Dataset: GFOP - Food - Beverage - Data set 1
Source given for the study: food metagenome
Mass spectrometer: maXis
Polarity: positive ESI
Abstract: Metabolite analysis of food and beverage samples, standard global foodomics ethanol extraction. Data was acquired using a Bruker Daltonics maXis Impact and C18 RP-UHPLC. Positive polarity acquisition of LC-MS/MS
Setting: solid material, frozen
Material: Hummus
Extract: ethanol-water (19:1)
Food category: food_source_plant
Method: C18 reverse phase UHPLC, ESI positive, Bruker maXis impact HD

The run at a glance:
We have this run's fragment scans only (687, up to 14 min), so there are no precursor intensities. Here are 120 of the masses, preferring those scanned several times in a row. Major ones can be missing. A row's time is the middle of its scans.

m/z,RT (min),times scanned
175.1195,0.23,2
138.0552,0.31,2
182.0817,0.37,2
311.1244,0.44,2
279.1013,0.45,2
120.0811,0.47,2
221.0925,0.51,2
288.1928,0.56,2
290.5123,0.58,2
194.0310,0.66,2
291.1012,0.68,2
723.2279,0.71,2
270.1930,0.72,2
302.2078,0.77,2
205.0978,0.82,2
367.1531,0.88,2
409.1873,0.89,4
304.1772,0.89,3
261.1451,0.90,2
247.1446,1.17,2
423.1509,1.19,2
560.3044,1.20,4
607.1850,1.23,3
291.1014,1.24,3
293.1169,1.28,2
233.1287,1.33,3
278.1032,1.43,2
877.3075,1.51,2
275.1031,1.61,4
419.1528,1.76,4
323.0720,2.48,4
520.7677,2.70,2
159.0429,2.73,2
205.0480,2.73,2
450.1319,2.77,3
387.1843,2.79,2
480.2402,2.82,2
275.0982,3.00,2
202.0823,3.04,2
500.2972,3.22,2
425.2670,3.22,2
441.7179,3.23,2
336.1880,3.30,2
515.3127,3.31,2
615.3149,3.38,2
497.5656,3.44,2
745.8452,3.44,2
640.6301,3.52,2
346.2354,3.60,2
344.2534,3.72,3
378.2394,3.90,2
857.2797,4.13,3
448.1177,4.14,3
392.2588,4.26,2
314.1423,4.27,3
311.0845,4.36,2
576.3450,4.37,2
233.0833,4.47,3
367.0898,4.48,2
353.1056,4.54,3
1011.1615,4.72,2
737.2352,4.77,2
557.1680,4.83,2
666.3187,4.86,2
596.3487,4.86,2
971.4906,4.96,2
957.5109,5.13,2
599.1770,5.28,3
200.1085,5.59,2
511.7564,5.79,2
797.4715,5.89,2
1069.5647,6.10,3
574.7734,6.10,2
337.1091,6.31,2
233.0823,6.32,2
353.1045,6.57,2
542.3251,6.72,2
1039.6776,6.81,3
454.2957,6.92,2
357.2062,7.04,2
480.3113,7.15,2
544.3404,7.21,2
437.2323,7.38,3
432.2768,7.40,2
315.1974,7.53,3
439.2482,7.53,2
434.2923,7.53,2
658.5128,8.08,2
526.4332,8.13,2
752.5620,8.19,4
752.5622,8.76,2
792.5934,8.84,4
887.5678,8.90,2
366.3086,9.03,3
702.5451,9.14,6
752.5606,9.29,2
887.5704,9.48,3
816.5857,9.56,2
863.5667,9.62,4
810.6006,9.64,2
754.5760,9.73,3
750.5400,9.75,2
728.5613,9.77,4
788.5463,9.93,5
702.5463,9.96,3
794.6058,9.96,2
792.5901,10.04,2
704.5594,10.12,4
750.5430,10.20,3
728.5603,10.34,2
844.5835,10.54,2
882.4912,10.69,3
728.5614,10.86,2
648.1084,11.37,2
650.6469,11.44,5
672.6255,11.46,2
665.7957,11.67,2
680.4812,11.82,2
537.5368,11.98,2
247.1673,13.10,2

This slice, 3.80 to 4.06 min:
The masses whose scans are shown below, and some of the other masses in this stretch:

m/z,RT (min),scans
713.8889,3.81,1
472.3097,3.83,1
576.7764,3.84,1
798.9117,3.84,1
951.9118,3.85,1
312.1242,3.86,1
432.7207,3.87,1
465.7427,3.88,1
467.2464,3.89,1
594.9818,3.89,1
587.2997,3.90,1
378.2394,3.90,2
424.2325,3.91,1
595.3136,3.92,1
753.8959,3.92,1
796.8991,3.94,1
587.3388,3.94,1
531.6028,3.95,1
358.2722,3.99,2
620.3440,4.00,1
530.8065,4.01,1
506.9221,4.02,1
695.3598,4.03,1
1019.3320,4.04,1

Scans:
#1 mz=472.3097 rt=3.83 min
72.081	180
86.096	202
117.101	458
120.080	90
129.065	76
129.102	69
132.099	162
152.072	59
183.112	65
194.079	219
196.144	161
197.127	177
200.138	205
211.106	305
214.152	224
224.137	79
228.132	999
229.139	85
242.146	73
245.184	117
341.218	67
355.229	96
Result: Best ion formula, uncertain: C22H42N5O6+. This scan alone may not settle the call.
Peaks: 341.218: C16H29N4O4+; 242.146: C6H20N5O5+; 228.132: C5H18N5O5+; 196.144: C10H18N3O+; 194.079: C5H12N3O5+; 152.072: C8H10NO2+; 129.102: C6H13N2O+; 120.080: C8H10N+; 86.096: C5H12N+; 72.081: C4H10N+

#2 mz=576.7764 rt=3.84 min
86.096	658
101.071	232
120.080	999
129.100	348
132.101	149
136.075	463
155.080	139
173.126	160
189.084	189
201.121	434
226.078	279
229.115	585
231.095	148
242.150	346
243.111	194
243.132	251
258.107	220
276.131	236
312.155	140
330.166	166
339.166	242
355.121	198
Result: Low-mass fragments fit 101.071 C4H9N2O+, 86.096 C5H12N+.

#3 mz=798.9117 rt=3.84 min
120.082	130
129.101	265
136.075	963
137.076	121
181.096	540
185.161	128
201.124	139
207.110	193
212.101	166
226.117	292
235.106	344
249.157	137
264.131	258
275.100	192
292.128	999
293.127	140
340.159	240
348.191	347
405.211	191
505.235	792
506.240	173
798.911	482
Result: Low-mass fragments fit 120.082 C8H10N+.

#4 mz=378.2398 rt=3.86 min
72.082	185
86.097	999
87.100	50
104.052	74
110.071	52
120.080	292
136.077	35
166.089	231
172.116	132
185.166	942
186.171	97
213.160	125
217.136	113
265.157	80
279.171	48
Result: Likely formula C20H31N3O4 ([M+H]+, ion C20H32N3O4+). Class: Polypeptides.
Peaks: 279.171: C15H23N2O3+ (loss of C5H9NO); 265.157: C14H21N2O3+; 217.136: C13H17N2O+; 213.160: C11H21N2O2+; 185.166: C10H21N2O+; 120.080: C8H10N+; 110.071: C5H8N3+; 86.097: C5H12N+; 72.082: C4H10N+
Structure candidates for C20H31N3O4 [M+H]+, most likely first: Val-Leu-Phe, CC(C)CC(NC(=O)C(N)C(C)C)C(=O)NC(Cc1ccccc1)C(=O)O 19%; Val-Ile-Phe, CCC(C)C(NC(=O)C(N)C(C)C)C(=O)NC(Cc1ccccc1)C(=O)O 8%; none of these 73%

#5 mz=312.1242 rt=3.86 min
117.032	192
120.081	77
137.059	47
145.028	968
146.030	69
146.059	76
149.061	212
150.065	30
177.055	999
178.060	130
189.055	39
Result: The ion is C18H18NO4+.
Peaks: 177.055: C10H9O3+; 149.061: C9H9O2+; 145.028: C9H5O2+; 120.081: C8H10N+; 117.032: C8H5O+

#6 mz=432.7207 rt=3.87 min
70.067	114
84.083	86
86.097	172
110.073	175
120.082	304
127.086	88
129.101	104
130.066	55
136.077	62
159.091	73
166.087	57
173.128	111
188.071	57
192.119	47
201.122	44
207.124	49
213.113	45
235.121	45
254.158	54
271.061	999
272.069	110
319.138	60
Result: Low-mass fragments fit 130.066 C9H8N+, 120.082 C8H10N+, 86.097 C5H12N+.

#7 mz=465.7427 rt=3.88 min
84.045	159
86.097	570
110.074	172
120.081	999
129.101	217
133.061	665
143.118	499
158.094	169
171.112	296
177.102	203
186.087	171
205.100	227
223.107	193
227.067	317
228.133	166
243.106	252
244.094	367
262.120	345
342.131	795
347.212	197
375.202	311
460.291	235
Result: Low-mass fragments fit 120.081 C8H10N+, 86.097 C5H12N+, 84.045 C4H6NO+.

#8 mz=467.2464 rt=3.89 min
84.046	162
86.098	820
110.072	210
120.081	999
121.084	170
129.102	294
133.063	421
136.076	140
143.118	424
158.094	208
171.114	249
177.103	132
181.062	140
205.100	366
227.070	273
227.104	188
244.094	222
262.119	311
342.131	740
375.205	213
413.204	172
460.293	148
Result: Low-mass fragments fit 120.081 C8H10N+, 86.098 C5H12N+.

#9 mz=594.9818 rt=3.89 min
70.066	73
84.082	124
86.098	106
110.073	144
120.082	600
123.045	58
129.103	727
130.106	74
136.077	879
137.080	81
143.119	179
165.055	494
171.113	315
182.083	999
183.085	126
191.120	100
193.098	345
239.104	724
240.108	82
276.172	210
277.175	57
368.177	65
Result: Low-mass fragments fit 143.119 C7H15N2O+, 136.077 C8H10NO+, 129.103 C6H13N2O+, 123.045 C7H7O2+, 120.082 C8H10N+, 86.098 C5H12N+, 84.082 C5H10N+, 70.066 C4H8N+.

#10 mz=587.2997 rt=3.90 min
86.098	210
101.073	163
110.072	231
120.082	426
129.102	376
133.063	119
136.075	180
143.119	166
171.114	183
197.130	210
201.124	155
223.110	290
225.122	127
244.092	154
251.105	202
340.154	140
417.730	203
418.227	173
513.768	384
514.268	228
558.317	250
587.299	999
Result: Low-mass fragments fit 143.119 C7H15N2O+, 120.082 C8H10N+, 101.073 C4H9N2O+, 86.098 C5H12N+.

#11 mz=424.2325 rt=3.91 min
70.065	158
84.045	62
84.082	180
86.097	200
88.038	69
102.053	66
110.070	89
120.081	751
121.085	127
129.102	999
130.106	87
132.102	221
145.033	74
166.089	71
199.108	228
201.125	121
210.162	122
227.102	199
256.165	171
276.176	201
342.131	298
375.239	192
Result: Low-mass fragments fit 120.081 C8H10N+, 86.097 C5H12N+, 84.082 C5H10N+, 84.045 C4H6NO+, 70.065 C4H8N+.

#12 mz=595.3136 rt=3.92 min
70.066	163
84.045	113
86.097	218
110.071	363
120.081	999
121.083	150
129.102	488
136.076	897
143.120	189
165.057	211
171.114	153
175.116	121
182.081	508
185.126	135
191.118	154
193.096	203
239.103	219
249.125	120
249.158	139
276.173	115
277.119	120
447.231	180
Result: Best ion formula, uncertain: C27H43N6O9+. This spectrum alone may not be enough to confirm it.
Peaks: 447.231: C20H35N2O9+; 276.173: C15H22N3O2+; 249.125: C13H17N2O3+; 191.118: C11H15N2O+; 182.081: C9H12NO3+; 171.114: C8H15N2O2+; 136.076: C8H10NO+; 129.102: C6H13N2O+; 120.081: C8H10N+; 110.071: C5H8N3+; 86.097: C5H12N+; 84.045: C4H6NO+; 70.066: C4H8N+
Structure candidates for C27H42N6O9 [M+H]+, most likely first: CCC(C)C(NC(=O)C1CCCN1C(=O)CNC(=O)C1CCCN1)C(=O)N1CCCC1C(=O)NC(CC(=O)O)C(=O)O (in silico) 10%; none of these 90%

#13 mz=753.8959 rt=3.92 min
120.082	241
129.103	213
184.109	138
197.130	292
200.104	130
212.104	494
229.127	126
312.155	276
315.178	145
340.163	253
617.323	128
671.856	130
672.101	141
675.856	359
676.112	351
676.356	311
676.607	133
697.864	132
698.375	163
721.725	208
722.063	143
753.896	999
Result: Low-mass fragments fit 120.082 C8H10N+.

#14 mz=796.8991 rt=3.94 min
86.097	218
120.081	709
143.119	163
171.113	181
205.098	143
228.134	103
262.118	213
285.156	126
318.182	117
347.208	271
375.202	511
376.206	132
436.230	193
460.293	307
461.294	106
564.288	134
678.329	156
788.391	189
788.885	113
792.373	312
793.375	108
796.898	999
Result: Low-mass fragments fit 120.081 C8H10N+, 86.097 C5H12N+.

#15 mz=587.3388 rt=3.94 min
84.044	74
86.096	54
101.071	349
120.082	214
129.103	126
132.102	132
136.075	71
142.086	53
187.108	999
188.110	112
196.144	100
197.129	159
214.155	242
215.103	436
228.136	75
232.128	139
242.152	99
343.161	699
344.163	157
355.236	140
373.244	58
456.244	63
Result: Likely formula C26H46N6O9 ([M+H]+, ion C26H47N6O9+). Class: Carboxylic acids and derivatives.
Peaks: 456.244: C20H34N5O7+; 343.161: C14H23N4O6+; 228.136: C10H18N3O3+; 214.155: C10H20N3O2+; 197.129: C10H17N2O2+; 187.108: C8H15N2O3+; 142.086: C7H12NO2+; 136.075: C8H10NO+; 132.102: C6H14NO2+; 129.103: C6H13N2O+; 120.082: C8H10N+; 101.071: C4H9N2O+; 86.096: C5H12N+; 84.044: C4H6NO+

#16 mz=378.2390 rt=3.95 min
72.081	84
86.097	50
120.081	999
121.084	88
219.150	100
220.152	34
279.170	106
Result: Likely formula C20H31N3O4 ([M+H]+, ion C20H32N3O4+).
Peaks: 279.170: C15H23N2O3+ (loss of C5H9NO); 219.150: C13H19N2O+; 120.081: C8H10N+; 86.097: C5H12N+; 72.081: C4H10N+
Structure candidates for C20H31N3O4 [M+H]+, most likely first: Phe-Val-Ile, CCC(C)C(NC(=O)C(NC(=O)C(N)Cc1ccccc1)C(C)C)C(=O)O 5%; Phe-Leu-Val, CC(C)CC(NC(=O)C(N)Cc1ccccc1)C(=O)NC(C(=O)O)C(C)C 5%; Phe-Ile-Val, CCC(C)C(NC(=O)C(N)Cc1ccccc1)C(=O)NC(C(=O)O)C(C)C 4%; none of these 86%

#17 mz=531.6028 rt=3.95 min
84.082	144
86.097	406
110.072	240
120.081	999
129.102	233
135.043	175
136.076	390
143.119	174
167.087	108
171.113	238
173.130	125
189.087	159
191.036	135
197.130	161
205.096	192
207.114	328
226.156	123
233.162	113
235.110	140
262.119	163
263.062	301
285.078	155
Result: Low-mass fragments fit 143.119 C7H15N2O+, 86.097 C5H12N+, 84.082 C5H10N+.

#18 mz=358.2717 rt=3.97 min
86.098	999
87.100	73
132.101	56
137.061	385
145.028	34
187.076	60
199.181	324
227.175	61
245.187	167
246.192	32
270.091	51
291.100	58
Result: Likely formula C18H35N3O4 ([M+H]+, ion C18H36N3O4+).
Peaks: 245.187: C12H25N2O3+; 227.175: C12H23N2O2+; 199.181: C11H23N2O+; 187.076: C12H11O2+; 137.061: C8H9O2+; 86.098: C5H12N+
Structure candidates for C18H35N3O4 [M+H]+, most likely first: Leu-leu-leu, CC(C)CC(N)C(=O)NC(CC(C)C)C(=O)NC(CC(C)C)C(=O)O 12%; Leu-Leu-Ile, CCC(C)C(NC(=O)C(CC(C)C)NC(=O)C(N)CC(C)C)C(=O)O 5%; Ile-Ile-Ile, CCC(C)C(N)C(=O)NC(C(=O)NC(C(=O)O)C(C)CC)C(C)CC 4%; Leu-Ile-Leu, CCC(C)C(NC(=O)C(N)CC(C)C)C(=O)NC(CC(C)C)C(=O)O 4%; Ile-Ile-Leu, CCC(C)C(N)C(=O)NC(C(=O)NC(CC(C)C)C(=O)O)C(C)CC 3%; none of these 72%

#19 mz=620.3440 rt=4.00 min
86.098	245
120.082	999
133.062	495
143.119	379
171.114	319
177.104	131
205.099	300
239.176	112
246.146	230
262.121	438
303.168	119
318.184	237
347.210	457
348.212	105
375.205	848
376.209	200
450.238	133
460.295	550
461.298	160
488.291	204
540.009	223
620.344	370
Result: Low-mass fragments fit 120.082 C8H10N+, 86.098 C5H12N+.

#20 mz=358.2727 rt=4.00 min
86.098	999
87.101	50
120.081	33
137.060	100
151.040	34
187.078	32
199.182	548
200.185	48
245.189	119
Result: Likely formula C18H35N3O4 ([M+H]+, ion C18H36N3O4+).
Peaks: 199.182: C11H23N2O+; 137.060: C8H9O2+; 86.098: C5H12N+
Structure candidates for C18H35N3O4 [M+H]+, most likely first: Leu-leu-leu, CC(C)CC(N)C(=O)NC(CC(C)C)C(=O)NC(CC(C)C)C(=O)O 15%; Ile-Ile-Ile, CCC(C)C(N)C(=O)NC(C(=O)NC(C(=O)O)C(C)CC)C(C)CC 4%; none of these 81%

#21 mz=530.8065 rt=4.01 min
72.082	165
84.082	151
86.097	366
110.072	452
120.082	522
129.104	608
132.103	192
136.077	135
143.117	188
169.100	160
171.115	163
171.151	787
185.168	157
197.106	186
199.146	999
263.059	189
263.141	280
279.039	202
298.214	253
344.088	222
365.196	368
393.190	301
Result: Low-mass fragments fit 171.151 C9H19N2O+, 129.104 C6H13N2O+, 120.082 C8H10N+, 86.097 C5H12N+, 84.082 C5H10N+, 72.082 C4H10N+.

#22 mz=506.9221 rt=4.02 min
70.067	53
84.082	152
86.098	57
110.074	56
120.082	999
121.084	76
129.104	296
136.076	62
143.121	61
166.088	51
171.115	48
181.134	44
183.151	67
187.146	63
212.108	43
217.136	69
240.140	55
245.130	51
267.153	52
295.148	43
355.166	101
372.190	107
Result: Low-mass fragments fit 129.104 C6H13N2O+, 120.082 C8H10N+, 86.098 C5H12N+, 84.082 C5H10N+.

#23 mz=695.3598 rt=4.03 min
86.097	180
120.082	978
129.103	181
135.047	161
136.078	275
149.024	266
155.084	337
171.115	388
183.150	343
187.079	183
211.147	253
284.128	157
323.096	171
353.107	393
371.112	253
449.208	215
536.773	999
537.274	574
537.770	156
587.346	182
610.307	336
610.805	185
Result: Low-mass fragments fit 129.103 C6H13N2O+, 120.082 C8H10N+, 86.097 C5H12N+.

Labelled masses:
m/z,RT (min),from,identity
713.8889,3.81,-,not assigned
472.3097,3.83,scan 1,tentatively C22H42N5O6+
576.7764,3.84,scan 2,not assigned
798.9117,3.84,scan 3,not assigned
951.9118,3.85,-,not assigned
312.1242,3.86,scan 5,C18H18NO4+
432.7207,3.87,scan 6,not assigned
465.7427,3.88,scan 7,not assigned
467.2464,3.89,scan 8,not assigned
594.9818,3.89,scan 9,not assigned
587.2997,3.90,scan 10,not assigned
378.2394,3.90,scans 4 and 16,probably C20H31N3O4 [M+H]+
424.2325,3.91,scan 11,not assigned
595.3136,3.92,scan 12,tentatively C27H43N6O9+
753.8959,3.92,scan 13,not assigned
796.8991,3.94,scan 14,not assigned
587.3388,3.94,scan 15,probably C26H46N6O9 [M+H]+
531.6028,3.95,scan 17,not assigned
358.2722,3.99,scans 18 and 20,probably C18H35N3O4 [M+H]+
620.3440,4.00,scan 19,not assigned
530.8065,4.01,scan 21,not assigned
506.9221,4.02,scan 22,not assigned
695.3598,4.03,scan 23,not assigned
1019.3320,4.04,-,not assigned